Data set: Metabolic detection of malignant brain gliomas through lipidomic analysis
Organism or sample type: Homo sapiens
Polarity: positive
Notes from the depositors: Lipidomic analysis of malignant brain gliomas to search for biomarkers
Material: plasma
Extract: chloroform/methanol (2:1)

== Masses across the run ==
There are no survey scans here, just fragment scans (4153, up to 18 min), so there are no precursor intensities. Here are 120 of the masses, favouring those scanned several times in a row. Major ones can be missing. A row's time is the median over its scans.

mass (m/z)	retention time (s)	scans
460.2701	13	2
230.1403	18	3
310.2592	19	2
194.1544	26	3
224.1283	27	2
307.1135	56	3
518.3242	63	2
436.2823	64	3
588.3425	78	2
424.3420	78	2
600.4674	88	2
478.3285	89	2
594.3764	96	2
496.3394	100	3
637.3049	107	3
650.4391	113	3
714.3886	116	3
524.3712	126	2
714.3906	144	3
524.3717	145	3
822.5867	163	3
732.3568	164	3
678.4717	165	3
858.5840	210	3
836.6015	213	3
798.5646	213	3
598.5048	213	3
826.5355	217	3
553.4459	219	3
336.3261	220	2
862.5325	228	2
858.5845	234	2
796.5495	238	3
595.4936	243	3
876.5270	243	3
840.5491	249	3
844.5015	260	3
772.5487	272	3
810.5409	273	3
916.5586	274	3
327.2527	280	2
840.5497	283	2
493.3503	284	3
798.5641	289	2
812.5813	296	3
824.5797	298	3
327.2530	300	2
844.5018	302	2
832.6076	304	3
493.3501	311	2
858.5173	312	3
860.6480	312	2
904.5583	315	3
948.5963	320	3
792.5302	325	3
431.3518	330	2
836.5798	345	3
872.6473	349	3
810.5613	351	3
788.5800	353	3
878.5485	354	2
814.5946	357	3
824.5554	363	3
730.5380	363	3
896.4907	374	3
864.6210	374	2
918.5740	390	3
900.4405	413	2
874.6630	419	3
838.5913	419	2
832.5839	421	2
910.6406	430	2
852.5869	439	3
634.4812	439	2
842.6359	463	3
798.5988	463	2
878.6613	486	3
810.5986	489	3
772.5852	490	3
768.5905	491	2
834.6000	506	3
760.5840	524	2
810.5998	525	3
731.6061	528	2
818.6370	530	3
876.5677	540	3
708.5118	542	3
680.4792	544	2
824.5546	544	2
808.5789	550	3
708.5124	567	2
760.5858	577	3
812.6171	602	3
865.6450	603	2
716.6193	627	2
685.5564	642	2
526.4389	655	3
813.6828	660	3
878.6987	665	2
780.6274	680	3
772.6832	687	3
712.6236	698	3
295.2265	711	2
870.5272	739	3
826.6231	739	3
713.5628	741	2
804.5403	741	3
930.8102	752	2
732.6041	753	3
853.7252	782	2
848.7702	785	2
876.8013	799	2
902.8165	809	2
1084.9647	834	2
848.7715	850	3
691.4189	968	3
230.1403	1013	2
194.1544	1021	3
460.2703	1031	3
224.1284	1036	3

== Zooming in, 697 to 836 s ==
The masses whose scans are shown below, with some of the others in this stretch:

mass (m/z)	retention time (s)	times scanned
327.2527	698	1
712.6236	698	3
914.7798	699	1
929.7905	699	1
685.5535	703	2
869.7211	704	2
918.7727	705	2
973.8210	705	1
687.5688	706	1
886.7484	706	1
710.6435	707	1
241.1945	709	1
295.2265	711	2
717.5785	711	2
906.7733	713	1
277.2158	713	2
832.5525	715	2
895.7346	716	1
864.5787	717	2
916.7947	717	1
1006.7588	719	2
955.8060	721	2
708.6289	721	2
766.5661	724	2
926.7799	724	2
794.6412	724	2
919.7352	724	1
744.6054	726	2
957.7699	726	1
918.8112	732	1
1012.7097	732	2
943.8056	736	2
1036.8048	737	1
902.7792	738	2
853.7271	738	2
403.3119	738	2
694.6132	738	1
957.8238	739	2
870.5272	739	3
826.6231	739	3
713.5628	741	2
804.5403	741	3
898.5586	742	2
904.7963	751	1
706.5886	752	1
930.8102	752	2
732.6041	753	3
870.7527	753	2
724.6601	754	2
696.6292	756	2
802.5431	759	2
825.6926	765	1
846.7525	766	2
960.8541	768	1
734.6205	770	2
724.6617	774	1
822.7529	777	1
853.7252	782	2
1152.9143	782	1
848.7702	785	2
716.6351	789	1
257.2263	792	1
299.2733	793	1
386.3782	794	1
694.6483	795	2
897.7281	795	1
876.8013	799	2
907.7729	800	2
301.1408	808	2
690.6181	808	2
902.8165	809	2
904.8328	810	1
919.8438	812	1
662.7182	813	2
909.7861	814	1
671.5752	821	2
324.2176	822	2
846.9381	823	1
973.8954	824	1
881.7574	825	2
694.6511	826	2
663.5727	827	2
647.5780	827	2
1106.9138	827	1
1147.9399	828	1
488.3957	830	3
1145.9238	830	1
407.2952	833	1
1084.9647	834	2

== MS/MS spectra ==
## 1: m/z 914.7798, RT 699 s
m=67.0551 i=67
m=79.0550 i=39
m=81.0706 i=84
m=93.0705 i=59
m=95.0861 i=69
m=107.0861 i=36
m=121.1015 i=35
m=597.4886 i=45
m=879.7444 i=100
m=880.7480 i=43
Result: The ion is C57H104NO7+. Estimated probability 0.96.
Annotated peaks:
  67.0551 C5H7+
  79.0550 C6H7+
  81.0706 C6H9+
  93.0705 C7H9+
  95.0861 C7H11+
  107.0861 C8H11+
  121.1015 C9H13+
  597.4886 C39H65O4+
  879.7444 C57H99O6+ (loss of H2O + NH3)

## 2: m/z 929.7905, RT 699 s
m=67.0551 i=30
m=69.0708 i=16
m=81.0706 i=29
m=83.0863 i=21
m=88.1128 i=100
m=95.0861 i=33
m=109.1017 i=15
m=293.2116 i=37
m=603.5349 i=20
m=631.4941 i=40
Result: The ion is C57H105N2O7+. This ion alone may not settle the call. Estimated probability 0.90.
Annotated peaks:
  67.0551 C5H7+
  69.0708 C5H9+
  81.0706 C6H9+
  83.0863 C6H11+
  88.1128 C5H14N+
  95.0861 C7H11+
  109.1017 C8H13+
  293.2116 C18H29O3+
  631.4941 C39H67O6+

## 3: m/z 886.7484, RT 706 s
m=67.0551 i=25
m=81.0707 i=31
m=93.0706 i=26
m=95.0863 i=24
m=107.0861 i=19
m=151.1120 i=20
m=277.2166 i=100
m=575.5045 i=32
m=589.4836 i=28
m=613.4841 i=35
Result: Ion formula probably C55H100NO7+.
Annotated peaks:
  67.0551 C5H7+
  81.0707 C6H9+
  93.0706 C7H9+
  95.0863 C7H11+
  107.0861 C8H11+
  151.1120 C10H15O+
  277.2166 C18H29O2+
  575.5045 C37H67O4+
  589.4836 C37H65O5+
  613.4841 C39H65O5+

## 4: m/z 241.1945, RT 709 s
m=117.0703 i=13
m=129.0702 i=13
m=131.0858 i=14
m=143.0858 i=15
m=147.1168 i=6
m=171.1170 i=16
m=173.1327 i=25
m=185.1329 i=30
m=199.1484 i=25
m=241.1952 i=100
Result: The ion is C18H25+. Estimated probability 0.99.
Annotated peaks:
  117.0703 C9H9+
  129.0702 C10H9+
  131.0858 C10H11+
  143.0858 C11H11+ (loss of C7H14)
  147.1168 C11H15+ (loss of C7H10)
  171.1170 C13H15+ (loss of C5H10)
  173.1327 C13H17+ (loss of C5H8)
  185.1329 C14H17+ (loss of C4H8)
  199.1484 C15H19+ (loss of C3H6)
  241.1952 C18H25+ precursor

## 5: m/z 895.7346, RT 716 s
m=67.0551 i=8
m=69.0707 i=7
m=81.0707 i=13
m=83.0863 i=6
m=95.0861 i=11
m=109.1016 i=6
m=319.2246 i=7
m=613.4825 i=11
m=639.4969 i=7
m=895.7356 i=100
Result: Ion formula probably C55H100NaO7+.
Annotated peaks:
  67.0551 C5H7+
  69.0707 C5H9+
  81.0707 C6H9+
  83.0863 C6H11+
  95.0861 C7H11+
  109.1016 C8H13+
  319.2246 C18H32NaO3+
  639.4969 C39H68NaO5+
  895.7356 C55H100NaO7+ precursor

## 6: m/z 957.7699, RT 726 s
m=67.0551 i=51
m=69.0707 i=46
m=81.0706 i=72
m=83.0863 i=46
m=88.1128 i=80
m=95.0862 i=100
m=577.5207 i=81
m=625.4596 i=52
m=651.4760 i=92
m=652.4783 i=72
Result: By mass alone: 95.0862 C7H11+, 88.1128 C5H14N+, 83.0863 C6H11+, 81.0706 C6H9+, 69.0707 C5H9+, 67.0551 C5H7+.

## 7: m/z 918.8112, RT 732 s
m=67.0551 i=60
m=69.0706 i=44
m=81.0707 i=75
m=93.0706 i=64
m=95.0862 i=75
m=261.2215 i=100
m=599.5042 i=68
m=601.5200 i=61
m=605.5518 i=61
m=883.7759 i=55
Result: The ion is C57H108NO7+. Estimated probability 0.96. Likely class: Glycerolipids.
Annotated peaks:
  67.0551 C5H7+
  69.0706 C5H9+
  81.0707 C6H9+
  93.0706 C7H9+
  95.0862 C7H11+
  261.2215 C18H29O+
  601.5200 C39H69O4+
  605.5518 C39H73O4+
  883.7759 C57H103O6+ (loss of H2O + NH3)

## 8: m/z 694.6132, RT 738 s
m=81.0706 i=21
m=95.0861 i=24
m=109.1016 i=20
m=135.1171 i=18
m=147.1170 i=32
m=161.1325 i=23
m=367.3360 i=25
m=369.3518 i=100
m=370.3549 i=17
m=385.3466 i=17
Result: Ion C46H80NO3+, likely [M+NH4]+ of C46H76O3; structure open. Estimated probability 0.99. Likely class: Steroids and steroid derivatives.
Annotated peaks:
  81.0706 C6H9+
  95.0861 C7H11+
  109.1016 C8H13+
  135.1171 C10H15+
  147.1170 C11H15+
  161.1325 C12H17+
  367.3360 C27H43+
  369.3518 C27H45+
  385.3466 C27H45O+

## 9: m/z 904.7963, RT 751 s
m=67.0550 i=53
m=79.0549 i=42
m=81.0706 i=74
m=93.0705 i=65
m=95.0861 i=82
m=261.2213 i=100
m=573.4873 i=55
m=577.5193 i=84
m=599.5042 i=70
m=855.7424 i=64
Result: Ion C56H106NO7+, likely [M+NH4]+ of C56H102O7; structure open. Estimated probability 0.83.
Annotated peaks:
  67.0550 C5H7+
  79.0549 C6H7+
  81.0706 C6H9+
  93.0705 C7H9+
  95.0861 C7H11+
  261.2213 C18H29O+
  573.4873 C37H65O4+
  577.5193 C37H69O4+
  855.7424 C55H99O6+

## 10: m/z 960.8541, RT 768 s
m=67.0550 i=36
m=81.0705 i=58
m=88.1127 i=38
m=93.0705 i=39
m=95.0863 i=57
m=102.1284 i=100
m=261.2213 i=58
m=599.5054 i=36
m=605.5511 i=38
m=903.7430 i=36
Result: By mass alone: 102.1284 C6H16N+, 95.0863 C7H11+, 93.0705 C7H9+, 88.1127 C5H14N+, 81.0705 C6H9+, 67.0550 C5H7+.

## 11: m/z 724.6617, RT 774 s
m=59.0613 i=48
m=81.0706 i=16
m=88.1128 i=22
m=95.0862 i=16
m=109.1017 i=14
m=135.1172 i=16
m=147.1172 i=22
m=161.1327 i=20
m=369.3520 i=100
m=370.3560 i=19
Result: The ion is C48H86NO3+. Estimated probability 0.92.
Annotated peaks:
  81.0706 C6H9+
  95.0862 C7H11+
  109.1017 C8H13+
  135.1172 C10H15+
  147.1172 C11H15+
  161.1327 C12H17+
  369.3520 C27H45+

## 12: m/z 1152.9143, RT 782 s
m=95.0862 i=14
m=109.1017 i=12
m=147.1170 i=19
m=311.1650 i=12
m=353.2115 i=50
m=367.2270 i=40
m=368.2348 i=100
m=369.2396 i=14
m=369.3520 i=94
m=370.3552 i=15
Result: By mass alone: 147.1170 C11H15+, 109.1017 C8H13+, 95.0862 C7H11+.

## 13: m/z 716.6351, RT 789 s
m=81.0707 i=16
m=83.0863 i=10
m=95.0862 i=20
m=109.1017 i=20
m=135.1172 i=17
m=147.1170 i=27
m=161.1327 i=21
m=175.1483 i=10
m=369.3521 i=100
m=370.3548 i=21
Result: The ion is C47H83NNaO2+. This ion alone may not settle the call. Estimated probability 0.93.
Annotated peaks:
  81.0707 C6H9+
  83.0863 C6H11+
  95.0862 C7H11+
  109.1017 C8H13+
  135.1172 C10H15+
  147.1170 C11H15+
  161.1327 C12H17+
  175.1483 C13H19+

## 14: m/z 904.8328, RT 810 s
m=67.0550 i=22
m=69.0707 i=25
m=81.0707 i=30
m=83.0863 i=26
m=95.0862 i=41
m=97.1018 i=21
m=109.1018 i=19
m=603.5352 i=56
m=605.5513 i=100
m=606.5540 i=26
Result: [M+NH4]+ of TG 54:2, C57H106O6 (rule-based lipid annotation).
Annotated peaks:
  67.0550 C5H7+
  69.0707 C5H9+
  81.0707 C6H9+
  83.0863 C6H11+
  95.0862 C7H11+
  97.1018 C7H13+
  109.1018 C8H13+
  603.5352 C39H71O4+
  605.5513 C39H73O4+

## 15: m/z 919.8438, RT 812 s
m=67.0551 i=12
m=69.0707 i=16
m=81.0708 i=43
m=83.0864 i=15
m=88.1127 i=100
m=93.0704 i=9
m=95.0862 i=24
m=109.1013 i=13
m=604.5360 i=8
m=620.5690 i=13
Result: The ion is C57H111N2O6+. This ion alone may not settle the call. Estimated probability 0.96.
Annotated peaks:
  67.0551 C5H7+
  69.0707 C5H9+
  81.0708 C6H9+
  83.0864 C6H11+
  88.1127 C5H14N+
  93.0704 C7H9+
  95.0862 C7H11+
  109.1013 C8H13+
  604.5360 C38H70NO4+

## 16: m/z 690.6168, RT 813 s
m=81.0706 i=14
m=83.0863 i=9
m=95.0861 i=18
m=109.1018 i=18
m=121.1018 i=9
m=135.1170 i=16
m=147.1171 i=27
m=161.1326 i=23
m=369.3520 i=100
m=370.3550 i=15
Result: The ion is C45H81NNaO2+. This ion alone may not settle the call. Estimated probability 0.94.
Annotated peaks:
  81.0706 C6H9+
  83.0863 C6H11+
  95.0861 C7H11+
  109.1018 C8H13+
  121.1018 C9H13+
  135.1170 C10H15+
  147.1171 C11H15+
  161.1326 C12H17+

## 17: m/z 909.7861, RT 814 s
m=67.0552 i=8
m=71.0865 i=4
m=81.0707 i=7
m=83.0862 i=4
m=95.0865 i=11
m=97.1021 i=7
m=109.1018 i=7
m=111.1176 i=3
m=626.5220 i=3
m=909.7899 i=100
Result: Comes out with scan 14, and the two masses fit one molecule, C57H106O6, as [M+NH4]+ there and [M+Na]+ here. So this ion is probably C57H106NaO6+.
Annotated peaks:
  67.0552 C5H7+
  71.0865 C5H11+
  81.0707 C6H9+
  83.0862 C6H11+
  95.0865 C7H11+
  97.1021 C7H13+
  109.1018 C8H13+
  111.1176 C8H15+
  909.7899 C57H106NaO6+ precursor

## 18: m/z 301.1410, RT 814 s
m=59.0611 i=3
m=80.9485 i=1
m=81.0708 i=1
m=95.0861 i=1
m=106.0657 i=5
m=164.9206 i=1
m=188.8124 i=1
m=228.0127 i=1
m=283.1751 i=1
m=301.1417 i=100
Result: Ion formula probably C16H22NaO4+. This scan alone may not settle the call.

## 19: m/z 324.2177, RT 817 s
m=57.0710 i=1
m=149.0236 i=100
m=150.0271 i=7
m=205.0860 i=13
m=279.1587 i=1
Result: [M+NH4]+ of C18H26O4; a weak lead is 2-O-(3-methylbutyl) 1-O-pentyl benzene-1,2-dicarboxylate, CCCCCOC(=O)c1ccccc1C(=O)OCCC(C)C or something close to it. Estimated probability 0.51.
Annotated peaks:
  149.0236 C8H5O3+

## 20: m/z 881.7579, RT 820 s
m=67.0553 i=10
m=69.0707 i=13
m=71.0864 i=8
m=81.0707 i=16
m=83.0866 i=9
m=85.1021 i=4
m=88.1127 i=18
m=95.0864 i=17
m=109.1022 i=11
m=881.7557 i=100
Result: Ion formula probably C55H102NaO6+. Estimated probability 0.72.
Annotated peaks:
  67.0553 C5H7+
  69.0707 C5H9+
  71.0864 C5H11+
  81.0707 C6H9+
  83.0866 C6H11+
  85.1021 C6H13+
  95.0864 C7H11+
  109.1022 C8H13+
  881.7557 C55H102NaO6+ precursor

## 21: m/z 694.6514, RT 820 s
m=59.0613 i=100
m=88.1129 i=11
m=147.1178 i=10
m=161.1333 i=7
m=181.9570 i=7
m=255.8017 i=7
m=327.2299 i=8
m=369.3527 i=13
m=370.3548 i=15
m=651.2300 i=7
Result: Ion formula probably C47H84NO2+. This scan alone may not settle the call. Some main peaks are unassigned, so the spectrum may be mixed.

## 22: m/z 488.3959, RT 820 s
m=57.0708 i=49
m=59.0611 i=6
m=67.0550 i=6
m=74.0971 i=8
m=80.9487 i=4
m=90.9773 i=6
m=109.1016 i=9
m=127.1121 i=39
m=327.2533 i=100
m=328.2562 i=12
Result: Ion formula probably C27H54NO6+.
Annotated peaks:
  57.0708 C4H9+
  67.0550 C5H7+
  109.1016 C8H13+
  127.1121 C8H15O+
  327.2533 C19H35O4+

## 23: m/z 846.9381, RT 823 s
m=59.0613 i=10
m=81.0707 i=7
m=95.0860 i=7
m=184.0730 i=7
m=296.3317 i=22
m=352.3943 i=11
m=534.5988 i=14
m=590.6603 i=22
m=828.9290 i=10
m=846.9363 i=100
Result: Precursor loses H2O to 828.9290. By mass alone: 95.0860 C7H11+, 81.0707 C6H9+, 59.0613 C2H7N2+.

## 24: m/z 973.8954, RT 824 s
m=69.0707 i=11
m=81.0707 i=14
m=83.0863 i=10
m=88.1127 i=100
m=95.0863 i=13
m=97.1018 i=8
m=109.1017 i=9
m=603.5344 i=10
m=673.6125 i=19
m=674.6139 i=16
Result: Ion formula probably C61H117N2O6+. This ion alone may not settle the call. Estimated probability 0.89.
Annotated peaks:
  69.0707 C5H9+
  81.0707 C6H9+
  83.0863 C6H11+
  88.1127 C5H14N+
  95.0863 C7H11+
  97.1018 C7H13+
  109.1017 C8H13+
  674.6139 C43H80NO4+

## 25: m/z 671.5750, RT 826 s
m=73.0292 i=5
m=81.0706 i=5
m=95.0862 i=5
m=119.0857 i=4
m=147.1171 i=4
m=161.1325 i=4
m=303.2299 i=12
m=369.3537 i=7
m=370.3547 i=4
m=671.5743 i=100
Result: Tentatively the lipid CE 18:2 (C45H76O2, [M+Na]+). Estimated probability 0.51.
Annotated peaks:
  73.0292 C3H5O2+
  81.0706 C6H9+
  95.0862 C7H11+
  119.0857 C9H11+
  147.1171 C11H15+
  161.1325 C12H17+
  303.2299 C18H32NaO2+
  369.3537 C27H45+
  671.5743 C45H76NaO2+ precursor

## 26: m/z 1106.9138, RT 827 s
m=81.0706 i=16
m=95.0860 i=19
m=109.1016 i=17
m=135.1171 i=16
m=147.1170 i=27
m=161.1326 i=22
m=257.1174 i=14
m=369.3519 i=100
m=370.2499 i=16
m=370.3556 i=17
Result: By mass alone: 161.1326 C12H17+, 147.1170 C11H15+, 135.1171 C10H15+, 109.1016 C8H13+, 95.0860 C7H11+, 81.0706 C6H9+.

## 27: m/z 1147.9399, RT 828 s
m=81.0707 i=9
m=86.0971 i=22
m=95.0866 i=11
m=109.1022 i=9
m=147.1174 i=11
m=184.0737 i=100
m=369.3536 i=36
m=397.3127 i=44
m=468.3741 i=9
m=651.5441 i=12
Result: By mass alone: 147.1174 C11H15+, 109.1022 C8H13+, 95.0866 C7H11+, 86.0971 C5H12N+, 81.0707 C6H9+.

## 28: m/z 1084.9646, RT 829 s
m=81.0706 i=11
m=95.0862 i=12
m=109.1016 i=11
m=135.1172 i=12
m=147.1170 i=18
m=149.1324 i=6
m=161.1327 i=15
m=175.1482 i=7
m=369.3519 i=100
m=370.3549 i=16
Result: By mass alone: 161.1327 C12H17+, 149.1324 C11H17+, 147.1170 C11H15+, 135.1172 C10H15+, 109.1016 C8H13+, 95.0862 C7H11+, 81.0706 C6H9+.

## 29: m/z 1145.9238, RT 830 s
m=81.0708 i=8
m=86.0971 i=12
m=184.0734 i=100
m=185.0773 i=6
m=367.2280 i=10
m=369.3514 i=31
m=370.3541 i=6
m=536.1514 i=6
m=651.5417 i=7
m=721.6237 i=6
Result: By mass alone: 86.0971 C5H12N+, 81.0708 C6H9+.

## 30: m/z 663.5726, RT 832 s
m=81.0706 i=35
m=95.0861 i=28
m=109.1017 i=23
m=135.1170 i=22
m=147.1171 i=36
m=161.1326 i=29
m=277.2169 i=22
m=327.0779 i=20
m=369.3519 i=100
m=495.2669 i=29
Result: Ion C45H75O3+, likely [M+H]+ of C45H74O3; structure open. Estimated probability 0.95.
Annotated peaks:
  81.0706 C6H9+
  95.0861 C7H11+
  109.1017 C8H13+
  135.1170 C10H15+
  147.1171 C11H15+
  161.1326 C12H17+
  277.2169 C18H29O2+
  369.3519 C27H45+

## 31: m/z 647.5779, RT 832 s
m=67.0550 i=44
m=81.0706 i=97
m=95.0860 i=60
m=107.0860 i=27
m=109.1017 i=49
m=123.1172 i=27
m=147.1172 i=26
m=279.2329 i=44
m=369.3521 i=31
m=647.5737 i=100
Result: Ranked ion formulas (unconfirmed): C45H75O2+, score 0.60. If C45H75O2+: assigned ions: 369.3521 C27H45+, 279.2329 C18H31O2+, 147.1172 C11H15+, 123.1172 C9H15+, 109.1017 C8H13+, 107.0860 C8H11+, 95.0860 C7H11+, 81.0706 C6H9+, 67.0550 C5H7+.

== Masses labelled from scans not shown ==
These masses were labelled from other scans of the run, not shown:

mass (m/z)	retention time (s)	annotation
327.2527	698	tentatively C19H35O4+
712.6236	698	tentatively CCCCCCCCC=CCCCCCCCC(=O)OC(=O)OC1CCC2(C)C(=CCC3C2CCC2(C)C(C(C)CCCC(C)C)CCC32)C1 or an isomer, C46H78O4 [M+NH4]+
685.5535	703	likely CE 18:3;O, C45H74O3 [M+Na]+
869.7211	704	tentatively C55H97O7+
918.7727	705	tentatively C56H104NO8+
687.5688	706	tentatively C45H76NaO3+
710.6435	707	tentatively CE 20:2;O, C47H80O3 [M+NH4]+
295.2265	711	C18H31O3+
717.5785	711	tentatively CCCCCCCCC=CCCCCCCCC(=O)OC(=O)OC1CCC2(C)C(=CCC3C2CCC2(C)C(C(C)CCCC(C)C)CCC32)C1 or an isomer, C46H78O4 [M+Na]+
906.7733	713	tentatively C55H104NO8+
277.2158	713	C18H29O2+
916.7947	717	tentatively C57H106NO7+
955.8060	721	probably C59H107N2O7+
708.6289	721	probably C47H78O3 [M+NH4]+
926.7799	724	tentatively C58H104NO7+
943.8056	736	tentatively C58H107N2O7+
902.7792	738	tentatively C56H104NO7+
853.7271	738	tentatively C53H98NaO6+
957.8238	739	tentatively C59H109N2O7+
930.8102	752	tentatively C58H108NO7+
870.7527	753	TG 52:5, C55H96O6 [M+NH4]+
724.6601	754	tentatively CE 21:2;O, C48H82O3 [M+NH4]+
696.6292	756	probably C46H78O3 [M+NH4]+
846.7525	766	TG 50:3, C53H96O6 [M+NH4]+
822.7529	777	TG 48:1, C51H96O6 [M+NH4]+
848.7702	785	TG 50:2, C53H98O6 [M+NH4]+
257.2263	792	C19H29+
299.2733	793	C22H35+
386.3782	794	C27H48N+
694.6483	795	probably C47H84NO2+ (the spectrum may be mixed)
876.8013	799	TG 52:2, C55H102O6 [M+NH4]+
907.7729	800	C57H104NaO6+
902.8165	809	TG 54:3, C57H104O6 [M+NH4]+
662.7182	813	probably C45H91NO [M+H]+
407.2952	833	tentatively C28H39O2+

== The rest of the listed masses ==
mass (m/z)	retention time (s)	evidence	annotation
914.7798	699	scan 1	C57H104NO7+
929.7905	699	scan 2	probably C57H105N2O7+
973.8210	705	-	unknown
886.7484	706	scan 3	tentatively C55H100NO7+
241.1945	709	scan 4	C18H25+
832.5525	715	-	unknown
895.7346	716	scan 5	tentatively C55H100NaO7+
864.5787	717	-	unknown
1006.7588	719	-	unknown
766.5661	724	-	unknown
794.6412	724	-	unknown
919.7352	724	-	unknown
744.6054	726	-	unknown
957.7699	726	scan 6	unknown
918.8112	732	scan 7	C57H108NO7+
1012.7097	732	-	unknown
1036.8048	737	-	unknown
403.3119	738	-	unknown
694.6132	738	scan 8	probably C46H76O3 [M+NH4]+
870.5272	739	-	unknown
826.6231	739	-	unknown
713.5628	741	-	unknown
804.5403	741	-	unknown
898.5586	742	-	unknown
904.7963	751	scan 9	probably C56H102O7 [M+NH4]+
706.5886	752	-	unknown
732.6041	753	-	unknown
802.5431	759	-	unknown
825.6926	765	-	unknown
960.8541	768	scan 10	unknown
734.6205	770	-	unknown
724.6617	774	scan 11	C48H86NO3+
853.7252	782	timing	probably [M+Na]+ of the molecule that gives 848.7702 (TG 50:2)
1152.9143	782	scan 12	unknown
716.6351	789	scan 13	probably C47H83NNaO2+
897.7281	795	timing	probably [M+K]+ of the molecule that gives 876.8013 (TG 52:2)
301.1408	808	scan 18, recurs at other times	tentatively C16H22NaO4+ (perhaps background, or a peak's tail)
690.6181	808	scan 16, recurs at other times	probably C45H81NNaO2+ (perhaps background, or a peak's tail)
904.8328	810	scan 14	TG 54:2, C57H106O6 [M+NH4]+
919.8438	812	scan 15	probably C57H111N2O6+
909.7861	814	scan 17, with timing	probably [M+Na]+ of the molecule that gives 904.8328 (TG 54:2)
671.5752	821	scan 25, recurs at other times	tentatively CE 18:2, C45H76O2 [M+Na]+ (perhaps background, or a peak's tail)
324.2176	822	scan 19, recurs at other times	tentatively 2-O-(3-methylbutyl) 1-O-pentyl benzene-1,2-dicarboxylate or an isomer, C18H26O4 [M+NH4]+, usually a lab contaminant (perhaps background, or a peak's tail)
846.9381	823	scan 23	unknown
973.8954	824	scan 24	tentatively C61H117N2O6+
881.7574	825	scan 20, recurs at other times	tentatively C55H102NaO6+ (perhaps background, or a peak's tail)
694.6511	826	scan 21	tentatively C47H84NO2+ (the spectrum may be mixed)
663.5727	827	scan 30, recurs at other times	probably C45H74O3 [M+H]+ (perhaps background, or a peak's tail)
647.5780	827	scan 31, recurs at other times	unknown (perhaps background, or a peak's tail)
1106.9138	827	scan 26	unknown
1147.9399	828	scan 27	unknown
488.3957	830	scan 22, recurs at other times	tentatively C27H54NO6+ (perhaps background, or a peak's tail)
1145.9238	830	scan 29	unknown
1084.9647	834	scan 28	unknown

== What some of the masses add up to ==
- At 785 s, 2 masses probably come from one molecule, TG 50:2 (C53H98O6): 848.7702 [M+NH4]+ and 853.7252 [M+Na]+.
- At 799 s, 2 masses probably come from one molecule, TG 52:2 (C55H102O6): 876.8013 [M+NH4]+ and 897.7281 [M+K]+.
- At 810 s, 2 masses probably come from one molecule, TG 54:2 (C57H106O6): 904.8328 [M+NH4]+ and 909.7861 [M+Na]+.